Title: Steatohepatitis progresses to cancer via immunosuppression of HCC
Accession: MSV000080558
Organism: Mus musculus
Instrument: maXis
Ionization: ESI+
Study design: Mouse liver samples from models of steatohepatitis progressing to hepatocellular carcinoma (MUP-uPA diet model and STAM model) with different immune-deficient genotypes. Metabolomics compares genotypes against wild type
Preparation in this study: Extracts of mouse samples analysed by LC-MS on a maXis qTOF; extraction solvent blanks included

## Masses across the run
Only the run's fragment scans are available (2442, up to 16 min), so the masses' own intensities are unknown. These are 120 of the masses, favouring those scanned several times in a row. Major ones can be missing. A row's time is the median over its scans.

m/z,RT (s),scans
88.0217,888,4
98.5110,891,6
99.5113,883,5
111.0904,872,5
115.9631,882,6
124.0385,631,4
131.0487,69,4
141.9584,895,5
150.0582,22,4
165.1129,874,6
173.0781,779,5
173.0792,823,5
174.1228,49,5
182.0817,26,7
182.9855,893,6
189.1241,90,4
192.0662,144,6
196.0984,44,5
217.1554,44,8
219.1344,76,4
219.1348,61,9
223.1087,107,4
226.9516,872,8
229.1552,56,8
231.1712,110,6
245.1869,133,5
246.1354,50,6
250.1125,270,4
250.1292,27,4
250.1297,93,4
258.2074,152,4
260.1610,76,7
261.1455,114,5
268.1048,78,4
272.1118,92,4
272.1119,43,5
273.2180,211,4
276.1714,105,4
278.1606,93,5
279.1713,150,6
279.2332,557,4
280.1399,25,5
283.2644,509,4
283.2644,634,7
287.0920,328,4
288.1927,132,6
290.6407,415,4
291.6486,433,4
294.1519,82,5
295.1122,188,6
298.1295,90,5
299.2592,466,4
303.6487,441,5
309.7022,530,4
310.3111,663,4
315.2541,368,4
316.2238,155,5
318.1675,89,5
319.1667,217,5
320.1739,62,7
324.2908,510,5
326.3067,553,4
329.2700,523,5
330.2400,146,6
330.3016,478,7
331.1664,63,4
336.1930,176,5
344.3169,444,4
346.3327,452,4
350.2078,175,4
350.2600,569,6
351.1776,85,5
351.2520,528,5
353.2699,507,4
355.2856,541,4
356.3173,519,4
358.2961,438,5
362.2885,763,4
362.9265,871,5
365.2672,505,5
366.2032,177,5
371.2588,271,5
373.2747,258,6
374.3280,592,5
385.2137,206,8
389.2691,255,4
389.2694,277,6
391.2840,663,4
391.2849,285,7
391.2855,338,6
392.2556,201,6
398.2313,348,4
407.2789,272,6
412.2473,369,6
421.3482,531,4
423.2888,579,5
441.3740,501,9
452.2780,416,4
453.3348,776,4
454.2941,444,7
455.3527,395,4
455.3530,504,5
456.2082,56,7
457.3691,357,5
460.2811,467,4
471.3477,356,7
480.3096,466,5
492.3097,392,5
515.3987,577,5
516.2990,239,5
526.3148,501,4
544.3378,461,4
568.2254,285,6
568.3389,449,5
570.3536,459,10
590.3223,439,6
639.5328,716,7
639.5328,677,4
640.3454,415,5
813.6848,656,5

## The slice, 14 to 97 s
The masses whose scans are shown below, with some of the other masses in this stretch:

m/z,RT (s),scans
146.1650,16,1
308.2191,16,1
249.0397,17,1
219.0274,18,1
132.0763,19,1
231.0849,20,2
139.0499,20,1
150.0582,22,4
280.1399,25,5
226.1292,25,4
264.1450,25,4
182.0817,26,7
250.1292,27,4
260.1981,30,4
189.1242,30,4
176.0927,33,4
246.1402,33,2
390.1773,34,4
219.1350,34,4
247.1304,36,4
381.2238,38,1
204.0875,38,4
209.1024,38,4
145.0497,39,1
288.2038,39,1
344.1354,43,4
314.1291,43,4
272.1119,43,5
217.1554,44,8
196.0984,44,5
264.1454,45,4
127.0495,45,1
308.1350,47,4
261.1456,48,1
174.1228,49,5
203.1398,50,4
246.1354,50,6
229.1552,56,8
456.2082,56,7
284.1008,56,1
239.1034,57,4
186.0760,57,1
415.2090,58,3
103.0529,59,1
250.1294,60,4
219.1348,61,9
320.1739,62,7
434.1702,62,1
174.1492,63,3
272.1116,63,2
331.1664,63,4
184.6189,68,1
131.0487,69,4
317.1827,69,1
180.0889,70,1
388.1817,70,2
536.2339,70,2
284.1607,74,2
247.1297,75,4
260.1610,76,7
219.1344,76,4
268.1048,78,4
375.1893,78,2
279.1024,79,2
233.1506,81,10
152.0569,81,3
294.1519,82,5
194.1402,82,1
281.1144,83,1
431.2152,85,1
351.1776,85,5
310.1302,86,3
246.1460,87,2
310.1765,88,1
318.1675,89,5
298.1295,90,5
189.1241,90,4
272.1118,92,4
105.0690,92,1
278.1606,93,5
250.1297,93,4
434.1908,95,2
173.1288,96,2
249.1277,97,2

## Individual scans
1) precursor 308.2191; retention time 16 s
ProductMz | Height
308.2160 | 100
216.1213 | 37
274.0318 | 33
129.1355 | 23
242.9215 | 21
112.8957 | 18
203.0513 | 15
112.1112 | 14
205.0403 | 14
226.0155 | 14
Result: Fragments with one fitting formula: 112.1112 C7H14N+.

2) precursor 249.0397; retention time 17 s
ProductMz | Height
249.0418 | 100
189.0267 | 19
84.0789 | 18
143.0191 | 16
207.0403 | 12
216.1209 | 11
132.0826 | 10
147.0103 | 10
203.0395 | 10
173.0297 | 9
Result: No confident match or formula.

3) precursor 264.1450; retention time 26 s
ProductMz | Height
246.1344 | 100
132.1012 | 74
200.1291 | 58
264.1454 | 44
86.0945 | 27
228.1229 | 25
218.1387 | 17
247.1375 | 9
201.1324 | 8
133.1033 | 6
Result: Likely formula C11H21NO6 ([M+H]+, ion C11H22NO6+). Confidence 0.96. Likely class: Carboxylic acids and derivatives.
Annotated peaks: 264.1454: C11H22NO6+ precursor; 246.1344: C11H20NO5+ (H2O lost); 228.1229: C11H18NO4+ (2 H2O lost); 218.1387: C10H20NO4+ (CH2O2 lost); 132.1012: C6H14NO2+
Candidates for C11H21NO6 [M+H]+, with the chance of each: CC(C)CC(NCC(=O)C(O)C(O)CO)C(=O)O: 0.19; CC(C)CC(NCC1(O)OCC(O)C1O)C(=O)O (in silico): 0.11; CCC(C)C(NCC(=O)C(O)C(O)CO)C(=O)O: 0.04; not listed: 0.66

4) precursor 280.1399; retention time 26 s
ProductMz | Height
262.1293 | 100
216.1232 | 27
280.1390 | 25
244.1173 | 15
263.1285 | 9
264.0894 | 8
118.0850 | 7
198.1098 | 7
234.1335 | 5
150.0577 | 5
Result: Likely formula C11H21NO7 ([M+H]+, ion C11H22NO7+). Confidence 0.98. Likely class: Carboxylic acids and derivatives.
Annotated peaks: 280.1390: C11H22NO7+ precursor; 262.1293: C11H20NO6+ (H2O lost); 244.1173: C11H18NO5+ (2 H2O lost); 234.1335: C10H20NO5+ (CH2O2 lost); 216.1232: C10H18NO4+ (CH2O2 + H2O lost)
Candidates for C11H21NO7 [M+H]+, with the chance of each: N-(1-Deoxy-1-fructosyl)valine, CC(C)C(NCC1(O)OC(CO)C(O)C1O)C(=O)O: 0.23; CC(C)C(NCC(=O)C(O)C(O)C(O)CO)C(=O)O: 0.12; N-(1-deoxy-fructopyranos-1-yl)-valine betaine, CC(C)C(NCC1(O)OCC(O)C(O)C1O)C(=O)O: 0.09; CC(C)C(NC(C=O)C(O)C(O)C(O)CO)C(=O)O: 0.07; not listed: 0.49

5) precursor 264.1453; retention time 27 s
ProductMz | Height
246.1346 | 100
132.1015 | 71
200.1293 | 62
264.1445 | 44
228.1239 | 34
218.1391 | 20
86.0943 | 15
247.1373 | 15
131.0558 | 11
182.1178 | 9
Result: Likely formula C11H21NO6 ([M+H]+, ion C11H22NO6+). Confidence 0.96. Likely class: Carboxylic acids and derivatives.
Annotated peaks: 264.1445: C11H22NO6+ precursor; 246.1346: C11H20NO5+ (H2O lost); 228.1239: C11H18NO4+ (2 H2O lost); 218.1391: C10H20NO4+ (CH2O2 lost); 182.1178: C10H16NO2+; 132.1015: C6H14NO2+
Candidates for C11H21NO6 [M+H]+, with the chance of each: CC(C)CC(NCC(=O)C(O)C(O)CO)C(=O)O: 0.19; CC(C)CC(NCC1(O)OCC(O)C1O)C(=O)O (in silico): 0.11; CCC(C)C(NCC(=O)C(O)C(O)CO)C(=O)O: 0.04; not listed: 0.66

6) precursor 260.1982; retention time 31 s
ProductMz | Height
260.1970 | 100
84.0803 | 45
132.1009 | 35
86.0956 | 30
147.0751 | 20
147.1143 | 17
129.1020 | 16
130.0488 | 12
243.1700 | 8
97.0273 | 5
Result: Level 3: C12H25N3O3 | [M+H]+ | Lysyl-Isoleucine or isomer | CCC(C)C(NC(=O)C(N)CCCCN)C(=O)O. Class: Organic acids and derivatives > Carboxylic acids and derivatives.
Annotated peaks: 260.1970: C12H26N3O3+ precursor; 243.1700: C12H23N2O3+ (NH3 lost); 132.1009: C6H14NO2+; 130.0488: C5H8NO3+; 129.1020: C6H13N2O+; 86.0956: C5H12N+; 84.0803: C5H10N+

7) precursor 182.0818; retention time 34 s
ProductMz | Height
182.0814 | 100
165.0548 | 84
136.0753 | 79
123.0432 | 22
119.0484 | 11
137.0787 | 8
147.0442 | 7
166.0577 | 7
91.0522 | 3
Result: C9H11NO3, seen as [M+H]+. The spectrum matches Tyrosine, c1cc(CC(N)C(=O)O)ccc1O (MSI level 2). (Organic acids and derivatives / Carboxylic acids and derivatives).
Annotated peaks: 182.0814: C9H12NO3+ precursor; 165.0548: C9H9O3+ (NH3 lost); 147.0442: C9H7O2+ (H2O + NH3 lost); 136.0753: C8H10NO+ (CH2O2 lost); 123.0432: C7H7O2+ (C2H5NO lost); 119.0484: C8H7O+ (CH5NO2 lost)

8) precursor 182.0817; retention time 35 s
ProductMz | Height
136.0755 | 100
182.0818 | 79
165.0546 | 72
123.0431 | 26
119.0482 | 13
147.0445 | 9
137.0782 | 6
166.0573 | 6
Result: C9H11NO3, seen as [M+H]+. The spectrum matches Tyrosine, NC(Cc1ccc(O)cc1)C(=O)O (MSI level 2). (Organic acids and derivatives / Carboxylic acids and derivatives).
Annotated peaks: 182.0818: C9H12NO3+ precursor; 165.0546: C9H9O3+ (NH3 lost); 147.0445: C9H7O2+ (H2O + NH3 lost); 136.0755: C8H10NO+ (CH2O2 lost); 123.0431: C7H7O2+ (C2H5NO lost); 119.0482: C8H7O+ (CH5NO2 lost)

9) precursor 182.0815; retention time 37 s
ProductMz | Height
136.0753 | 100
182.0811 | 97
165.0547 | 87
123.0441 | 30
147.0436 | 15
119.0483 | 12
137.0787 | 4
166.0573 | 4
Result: [M+H]+, C9H11NO3, NC(Cc1ccc(O)cc1)C(=O)O, Tyrosine [level 2]. Belongs to Organic acids and derivatives / Carboxylic acids and derivatives.
Annotated peaks: 182.0811: C9H12NO3+ precursor; 165.0547: C9H9O3+ (NH3 lost); 147.0436: C9H7O2+ (H2O + NH3 lost); 136.0753: C8H10NO+ (CH2O2 lost); 123.0441: C7H7O2+ (C2H5NO lost); 119.0483: C8H7O+ (CH5NO2 lost)

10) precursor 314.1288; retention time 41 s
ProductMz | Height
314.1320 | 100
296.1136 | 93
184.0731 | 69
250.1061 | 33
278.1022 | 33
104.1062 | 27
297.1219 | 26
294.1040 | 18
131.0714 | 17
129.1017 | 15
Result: Fragments with one fitting formula: 104.1062 C5H14NO+.

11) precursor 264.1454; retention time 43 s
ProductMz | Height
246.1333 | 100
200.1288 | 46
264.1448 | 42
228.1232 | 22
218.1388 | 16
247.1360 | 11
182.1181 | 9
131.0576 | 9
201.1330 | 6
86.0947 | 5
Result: Level 3: related to the [M+H]+ ion of a known compound, CC(C)CC(NC(C=O)C(O)C(O)C(O)CO)C(=O)O, with -CH2O (-30.0106 Da). (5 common, 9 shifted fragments) That gives C11H21NO6 ([M+H]+). The scaffold is a hypothesis.
Annotated peaks: 264.1448: C11H22NO6+ precursor; 246.1333: C11H20NO5+ (H2O lost); 228.1232: C11H18NO4+ (2 H2O lost); 218.1388: C10H20NO4+ (CH2O2 lost); 200.1288: C10H18NO3+ (CH2O2 + H2O lost); 182.1181: C10H16NO2+

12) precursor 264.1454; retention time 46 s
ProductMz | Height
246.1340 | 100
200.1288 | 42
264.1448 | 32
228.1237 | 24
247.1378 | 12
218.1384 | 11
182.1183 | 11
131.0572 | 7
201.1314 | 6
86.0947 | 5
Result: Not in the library, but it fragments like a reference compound (CC(C)CC(NC(C=O)C(O)C(O)C(O)CO)C(=O)O) offset by -30.0106 = -CH2O. 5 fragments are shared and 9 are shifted. Formula C11H21NO6, [M+H]+. The formula is firmer than the structure.
Annotated peaks: 264.1448: C11H22NO6+ precursor; 246.1340: C11H20NO5+ (H2O lost); 228.1237: C11H18NO4+ (2 H2O lost); 218.1384: C10H20NO4+ (CH2O2 lost); 200.1288: C10H18NO3+ (CH2O2 + H2O lost)

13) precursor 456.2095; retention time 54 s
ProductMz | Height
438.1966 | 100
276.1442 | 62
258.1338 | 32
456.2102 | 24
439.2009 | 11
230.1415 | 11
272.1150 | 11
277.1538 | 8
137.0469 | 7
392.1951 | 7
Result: Likely formula C18H33NO12 ([M+H]+, ion C18H34NO12+). Confidence 0.92.
Annotated peaks: 456.2102: C18H34NO12+ precursor; 438.1966: C18H32NO11+ (H2O lost); 276.1442: C12H22NO6+; 258.1338: C12H20NO5+

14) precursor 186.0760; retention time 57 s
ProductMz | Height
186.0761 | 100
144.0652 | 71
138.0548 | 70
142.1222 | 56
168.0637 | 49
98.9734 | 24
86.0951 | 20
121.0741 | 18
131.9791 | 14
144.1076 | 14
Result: Tentative composition C8H12NO4+.

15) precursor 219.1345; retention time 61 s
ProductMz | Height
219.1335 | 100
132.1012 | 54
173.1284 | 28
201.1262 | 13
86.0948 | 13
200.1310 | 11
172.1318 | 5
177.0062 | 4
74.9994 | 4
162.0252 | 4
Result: Likely formula C9H18N2O4 ([M+H]+, ion C9H19N2O4+). Confidence 0.98. Likely class: Carboxylic acids and derivatives.
Annotated peaks: 219.1335: C9H19N2O4+ precursor; 173.1284: C8H17N2O2+ (CH2O2 lost); 132.1012: C6H14NO2+ (C3H5NO2 lost)
Candidates for C9H18N2O4 [M+H]+, with the chance of each: Serylleucine, CC(C)CC(NC(=O)C(N)CO)C(=O)O: 0.19; CC(C)CC(NC(=O)C(O)CN)C(=O)O: 0.07; not listed: 0.74

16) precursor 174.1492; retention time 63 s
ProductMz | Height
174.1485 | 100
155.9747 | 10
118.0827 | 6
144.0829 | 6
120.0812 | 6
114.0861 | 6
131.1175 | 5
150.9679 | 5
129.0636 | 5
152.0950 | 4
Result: Likely formula C9H19NO2 ([M+H]+, ion C9H20NO2+).

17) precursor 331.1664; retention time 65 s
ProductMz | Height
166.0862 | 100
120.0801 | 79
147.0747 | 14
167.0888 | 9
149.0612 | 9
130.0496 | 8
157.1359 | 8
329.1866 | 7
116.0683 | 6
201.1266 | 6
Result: The ion is C18H23N2O4+. Confidence 1.00. Likely class: Carboxylic acids and derivatives.
Annotated peaks: 201.1266: C14H17O+; 166.0862: C9H12NO2+; 130.0496: C5H8NO3+; 120.0801: C8H10N+

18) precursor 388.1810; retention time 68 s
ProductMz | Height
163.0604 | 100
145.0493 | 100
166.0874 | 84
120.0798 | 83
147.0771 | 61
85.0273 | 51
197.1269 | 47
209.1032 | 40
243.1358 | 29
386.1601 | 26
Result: Tentative composition C14H30NO11+. This scan alone may not settle the call.

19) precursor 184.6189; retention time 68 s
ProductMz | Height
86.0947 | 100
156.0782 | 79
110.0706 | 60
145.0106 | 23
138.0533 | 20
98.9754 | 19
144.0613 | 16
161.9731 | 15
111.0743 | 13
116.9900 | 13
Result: No annotation.

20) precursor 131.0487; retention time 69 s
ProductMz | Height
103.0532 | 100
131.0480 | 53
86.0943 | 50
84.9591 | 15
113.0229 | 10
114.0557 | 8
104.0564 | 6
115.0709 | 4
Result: The ion is C9H7O+. Confidence 1.00.
Annotated peaks: 131.0480: C9H7O+ precursor; 103.0532: C8H7+ (CO lost)

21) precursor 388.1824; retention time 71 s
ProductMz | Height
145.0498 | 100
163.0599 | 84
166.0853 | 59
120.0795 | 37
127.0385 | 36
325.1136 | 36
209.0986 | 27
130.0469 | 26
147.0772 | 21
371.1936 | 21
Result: The ion is C14H30NO11+. Confidence 0.98. Likely class: Organooxygen compounds.
Annotated peaks: 325.1136: C12H21O10+; 166.0853: C9H12NO2+; 163.0599: C6H11O5+; 145.0498: C6H9O4+; 127.0385: C6H7O3+

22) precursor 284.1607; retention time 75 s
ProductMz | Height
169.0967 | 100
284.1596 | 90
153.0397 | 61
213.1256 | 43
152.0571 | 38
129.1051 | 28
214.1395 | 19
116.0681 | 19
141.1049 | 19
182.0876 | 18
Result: Tentative composition C13H22N3O4+. This ion alone may not settle the call.

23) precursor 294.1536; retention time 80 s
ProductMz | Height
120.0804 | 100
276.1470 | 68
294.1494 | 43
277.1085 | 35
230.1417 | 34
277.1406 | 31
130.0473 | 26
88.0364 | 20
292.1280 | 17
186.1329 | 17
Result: Tentative composition C12H24NO7+. This scan alone may not settle the call.

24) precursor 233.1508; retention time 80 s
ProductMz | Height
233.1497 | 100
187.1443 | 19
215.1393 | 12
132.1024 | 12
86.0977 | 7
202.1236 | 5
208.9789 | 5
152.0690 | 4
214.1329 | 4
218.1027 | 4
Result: Likely formula C10H20N2O4 ([M+H]+, ion C10H21N2O4+).

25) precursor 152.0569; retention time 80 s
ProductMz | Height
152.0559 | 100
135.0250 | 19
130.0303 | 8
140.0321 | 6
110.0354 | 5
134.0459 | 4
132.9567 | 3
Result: The ion is C5H6N5O+.

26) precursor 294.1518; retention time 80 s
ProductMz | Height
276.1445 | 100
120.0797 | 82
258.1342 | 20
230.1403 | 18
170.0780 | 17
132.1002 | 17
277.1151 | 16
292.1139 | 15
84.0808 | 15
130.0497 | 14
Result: Fragments with one fitting formula: 120.0797 C8H10N+, 84.0808 C5H10N+.

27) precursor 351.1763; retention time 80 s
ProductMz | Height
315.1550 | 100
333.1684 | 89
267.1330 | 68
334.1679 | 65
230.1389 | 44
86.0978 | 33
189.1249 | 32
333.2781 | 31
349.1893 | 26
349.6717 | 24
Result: The ion is C14H27N2O8+.

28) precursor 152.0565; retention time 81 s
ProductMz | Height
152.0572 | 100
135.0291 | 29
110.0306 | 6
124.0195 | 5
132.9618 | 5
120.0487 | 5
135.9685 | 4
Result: The ion is C5H6N5O+. This scan alone may not settle the call. Confidence 0.95.
Annotated peaks: 152.0572: C5H6N5O+ precursor; 135.0291: C5H3N4O+ (NH3 lost)

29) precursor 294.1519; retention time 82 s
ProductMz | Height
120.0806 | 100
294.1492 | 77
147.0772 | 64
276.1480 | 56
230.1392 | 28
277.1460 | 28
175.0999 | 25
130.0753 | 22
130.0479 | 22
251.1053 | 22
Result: Fragments with one fitting formula: 120.0806 C8H10N+.

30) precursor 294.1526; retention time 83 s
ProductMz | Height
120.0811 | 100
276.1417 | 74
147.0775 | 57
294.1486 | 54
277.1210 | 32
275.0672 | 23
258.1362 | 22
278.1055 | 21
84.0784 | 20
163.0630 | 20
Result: Losses from the precursor: H2O to 276.1417. Fragments with one fitting formula: 120.0811 C8H10N+.

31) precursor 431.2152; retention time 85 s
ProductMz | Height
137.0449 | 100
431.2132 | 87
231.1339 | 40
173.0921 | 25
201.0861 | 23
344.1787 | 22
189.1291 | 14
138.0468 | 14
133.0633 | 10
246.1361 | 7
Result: Likely formula C18H30N4O8 ([M+H]+, ion C18H31N4O8+). This scan alone may not settle the call. Confidence 0.79.
Annotated peaks: 431.2132: C18H31N4O8+ precursor; 231.1339: C10H19N2O4+; 201.0861: C8H13N2O4+; 173.0921: C7H13N2O3+; 133.0633: C7H7N3+•
Candidates for C18H30N4O8 [M+H]+, with the chance of each: CC(C)C(NC(=O)C1CC(O)CN1C(=O)C1CC(O)CN1C(=O)C(N)CO)C(=O)O (in silico): 0.13; not listed: 0.87

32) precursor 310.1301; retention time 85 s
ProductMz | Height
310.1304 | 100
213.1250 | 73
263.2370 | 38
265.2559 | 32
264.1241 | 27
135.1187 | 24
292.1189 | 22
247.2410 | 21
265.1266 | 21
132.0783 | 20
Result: Losses from the precursor: H2O to 292.1189, CH2O2 to 264.1241.

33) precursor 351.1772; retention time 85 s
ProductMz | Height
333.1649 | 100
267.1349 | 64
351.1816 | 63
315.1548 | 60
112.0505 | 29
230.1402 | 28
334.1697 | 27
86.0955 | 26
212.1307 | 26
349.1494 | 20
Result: Losses from the precursor: H2O to 333.1649, 2 H2O to 315.1548. Fragments with one fitting formula: 86.0955 C5H12N+.

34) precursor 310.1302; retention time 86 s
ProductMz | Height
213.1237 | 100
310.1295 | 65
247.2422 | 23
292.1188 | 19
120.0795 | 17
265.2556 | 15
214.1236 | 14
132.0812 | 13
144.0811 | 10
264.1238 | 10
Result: Tentative composition C15H20NO6+. This scan alone may not settle the call.

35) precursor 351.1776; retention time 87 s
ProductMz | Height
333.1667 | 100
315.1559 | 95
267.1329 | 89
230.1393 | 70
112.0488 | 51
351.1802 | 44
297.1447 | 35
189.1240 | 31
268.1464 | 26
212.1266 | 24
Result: Tentative composition C14H27N2O8+. Confidence 0.58.
Annotated peaks: 333.1667: C14H25N2O7+ (H2O lost); 315.1559: C14H23N2O6+ (2 H2O lost); 297.1447: C14H21N2O5+ (3 H2O lost); 267.1329: C13H19N2O4+; 230.1393: C11H20NO4+; 189.1240: C8H17N2O3+

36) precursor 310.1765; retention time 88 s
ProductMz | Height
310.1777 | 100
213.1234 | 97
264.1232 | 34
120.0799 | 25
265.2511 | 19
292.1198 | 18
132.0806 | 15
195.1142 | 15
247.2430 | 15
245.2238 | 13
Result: Fragments with one fitting formula: 132.0806 C9H10N+, 120.0799 C8H10N+. Tentative formulas, best first: C15H24N3O4+ 0.19.

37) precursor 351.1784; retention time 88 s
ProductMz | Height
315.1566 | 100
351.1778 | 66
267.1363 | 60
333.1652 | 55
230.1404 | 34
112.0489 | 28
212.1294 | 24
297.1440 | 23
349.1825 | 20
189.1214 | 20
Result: Tentative composition C14H27N2O8+. This scan alone may not settle the call.

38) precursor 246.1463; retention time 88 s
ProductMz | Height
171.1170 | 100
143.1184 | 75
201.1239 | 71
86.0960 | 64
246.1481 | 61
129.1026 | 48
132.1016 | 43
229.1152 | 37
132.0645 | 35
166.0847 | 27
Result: Losses from the precursor: CH3NO to 201.1239. Fragments with one fitting formula: 143.1184 C7H15N2O+, 129.1026 C6H13N2O+, 86.0960 C5H12N+.

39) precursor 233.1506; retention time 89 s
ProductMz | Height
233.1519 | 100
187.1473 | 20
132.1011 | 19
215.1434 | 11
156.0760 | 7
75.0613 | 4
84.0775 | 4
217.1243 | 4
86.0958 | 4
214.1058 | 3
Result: Fragments with one fitting formula: 86.0958 C5H12N+.

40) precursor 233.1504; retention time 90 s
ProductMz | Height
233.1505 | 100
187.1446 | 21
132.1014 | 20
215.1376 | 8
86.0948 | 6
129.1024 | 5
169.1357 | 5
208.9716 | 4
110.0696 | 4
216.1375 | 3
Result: Likely formula C10H20N2O4 ([M+H]+, ion C10H21N2O4+). Confidence 0.72. Likely class: Carboxylic acids and derivatives.
Annotated peaks: 233.1505: C10H21N2O4+ precursor; 215.1376: C10H19N2O3+ (H2O lost); 187.1446: C9H19N2O2+ (CH2O2 lost); 132.1014: C6H14NO2+; 129.1024: C6H13N2O+
Candidates for C10H20N2O4 [M+H]+, with the chance of each: Threonylleucine, CC(C)CC(NC(=O)C(N)C(C)O)C(=O)O: 0.14; 2-[(3-amino-2-hydroxybutanoyl)amino]-4-methylpentanoic acid, CC(C)CC(NC(=O)C(O)C(C)N)C(=O)O: 0.10; Thr-Ile, CCC(C)C(NC(=O)C(N)C(C)O)C(=O)O: 0.04; not listed: 0.72

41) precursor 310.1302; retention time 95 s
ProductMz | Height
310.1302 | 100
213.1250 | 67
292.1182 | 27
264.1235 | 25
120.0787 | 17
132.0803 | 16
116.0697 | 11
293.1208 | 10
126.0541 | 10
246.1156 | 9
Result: Losses from the precursor: H2O to 292.1182, CH2O2 to 264.1235. Fragments with one fitting formula: 132.0803 C9H10N+, 116.0697 C5H10NO2+.

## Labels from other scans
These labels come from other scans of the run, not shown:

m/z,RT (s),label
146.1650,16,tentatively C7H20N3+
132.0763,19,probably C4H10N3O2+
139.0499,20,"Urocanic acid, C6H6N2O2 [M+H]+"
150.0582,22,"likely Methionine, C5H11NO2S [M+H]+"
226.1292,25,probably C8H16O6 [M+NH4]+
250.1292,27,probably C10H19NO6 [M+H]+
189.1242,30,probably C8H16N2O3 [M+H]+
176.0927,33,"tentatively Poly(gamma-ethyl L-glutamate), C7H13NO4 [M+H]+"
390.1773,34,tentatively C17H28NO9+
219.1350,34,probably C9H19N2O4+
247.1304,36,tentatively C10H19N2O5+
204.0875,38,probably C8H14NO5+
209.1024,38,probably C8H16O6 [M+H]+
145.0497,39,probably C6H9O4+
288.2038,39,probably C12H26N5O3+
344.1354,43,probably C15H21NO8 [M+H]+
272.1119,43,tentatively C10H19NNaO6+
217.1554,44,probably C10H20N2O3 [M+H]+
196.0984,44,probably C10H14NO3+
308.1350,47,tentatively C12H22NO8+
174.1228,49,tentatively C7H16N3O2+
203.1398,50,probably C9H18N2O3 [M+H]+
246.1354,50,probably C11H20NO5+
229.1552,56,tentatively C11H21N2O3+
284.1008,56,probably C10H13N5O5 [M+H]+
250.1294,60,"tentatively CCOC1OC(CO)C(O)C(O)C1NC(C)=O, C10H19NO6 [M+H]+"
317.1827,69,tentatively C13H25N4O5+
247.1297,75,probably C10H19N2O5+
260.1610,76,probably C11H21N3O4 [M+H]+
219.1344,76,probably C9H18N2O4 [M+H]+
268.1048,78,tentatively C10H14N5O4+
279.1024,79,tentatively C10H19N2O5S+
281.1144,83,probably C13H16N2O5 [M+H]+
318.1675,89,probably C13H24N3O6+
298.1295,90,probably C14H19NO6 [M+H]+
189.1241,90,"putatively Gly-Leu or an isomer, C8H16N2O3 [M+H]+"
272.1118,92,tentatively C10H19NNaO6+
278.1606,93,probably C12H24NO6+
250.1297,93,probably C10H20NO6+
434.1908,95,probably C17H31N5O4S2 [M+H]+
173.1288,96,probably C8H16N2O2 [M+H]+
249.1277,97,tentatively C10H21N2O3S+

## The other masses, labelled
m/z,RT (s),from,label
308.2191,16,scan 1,no label
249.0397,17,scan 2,no label
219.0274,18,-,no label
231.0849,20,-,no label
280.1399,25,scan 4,probably C11H21NO7 [M+H]+
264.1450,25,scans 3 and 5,probably C11H21NO6 [M+H]+
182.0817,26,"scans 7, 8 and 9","putatively Tyrosine, C9H11NO3 [M+H]+"
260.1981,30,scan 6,"tentatively Lysyl-Isoleucine or an isomer, C12H25N3O3 [M+H]+"
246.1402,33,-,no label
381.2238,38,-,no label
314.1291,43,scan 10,no label
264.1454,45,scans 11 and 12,probably C11H21NO6 [M+H]+
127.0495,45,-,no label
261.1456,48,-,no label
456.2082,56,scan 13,probably C18H33NO12 [M+H]+
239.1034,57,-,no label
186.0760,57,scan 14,tentatively C8H12NO4+
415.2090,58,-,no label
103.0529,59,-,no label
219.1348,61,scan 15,probably C9H18N2O4 [M+H]+
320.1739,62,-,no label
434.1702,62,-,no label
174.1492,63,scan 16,probably C9H19NO2 [M+H]+
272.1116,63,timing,probably [M+Na]+ of the molecule that gives 250.1294 (tentatively CCOC1OC(CO)C(O)C(O)C1NC(C)=O)
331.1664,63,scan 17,C18H23N2O4+
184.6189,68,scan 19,no label
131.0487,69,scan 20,C9H7O+
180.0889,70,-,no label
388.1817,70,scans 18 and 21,tentatively C14H30NO11+
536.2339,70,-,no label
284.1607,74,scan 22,tentatively C13H22N3O4+
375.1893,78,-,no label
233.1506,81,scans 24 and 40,probably C10H20N2O4 [M+H]+
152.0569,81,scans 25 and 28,probably C5H6N5O+
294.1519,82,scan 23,tentatively C12H24NO7+
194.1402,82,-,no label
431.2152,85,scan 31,probably C18H30N4O8 [M+H]+
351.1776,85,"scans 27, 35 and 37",probably C14H27N2O8+
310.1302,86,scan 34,tentatively C15H20NO6+
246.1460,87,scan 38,no label
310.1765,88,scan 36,no label
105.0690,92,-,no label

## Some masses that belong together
- At 60 s, 2 masses probably come from one molecule, tentatively CCOC1OC(CO)C(O)C(O)C1NC(C)=O (C10H19NO6): 250.1294 [M+H]+ and 272.1116 [M+Na]+.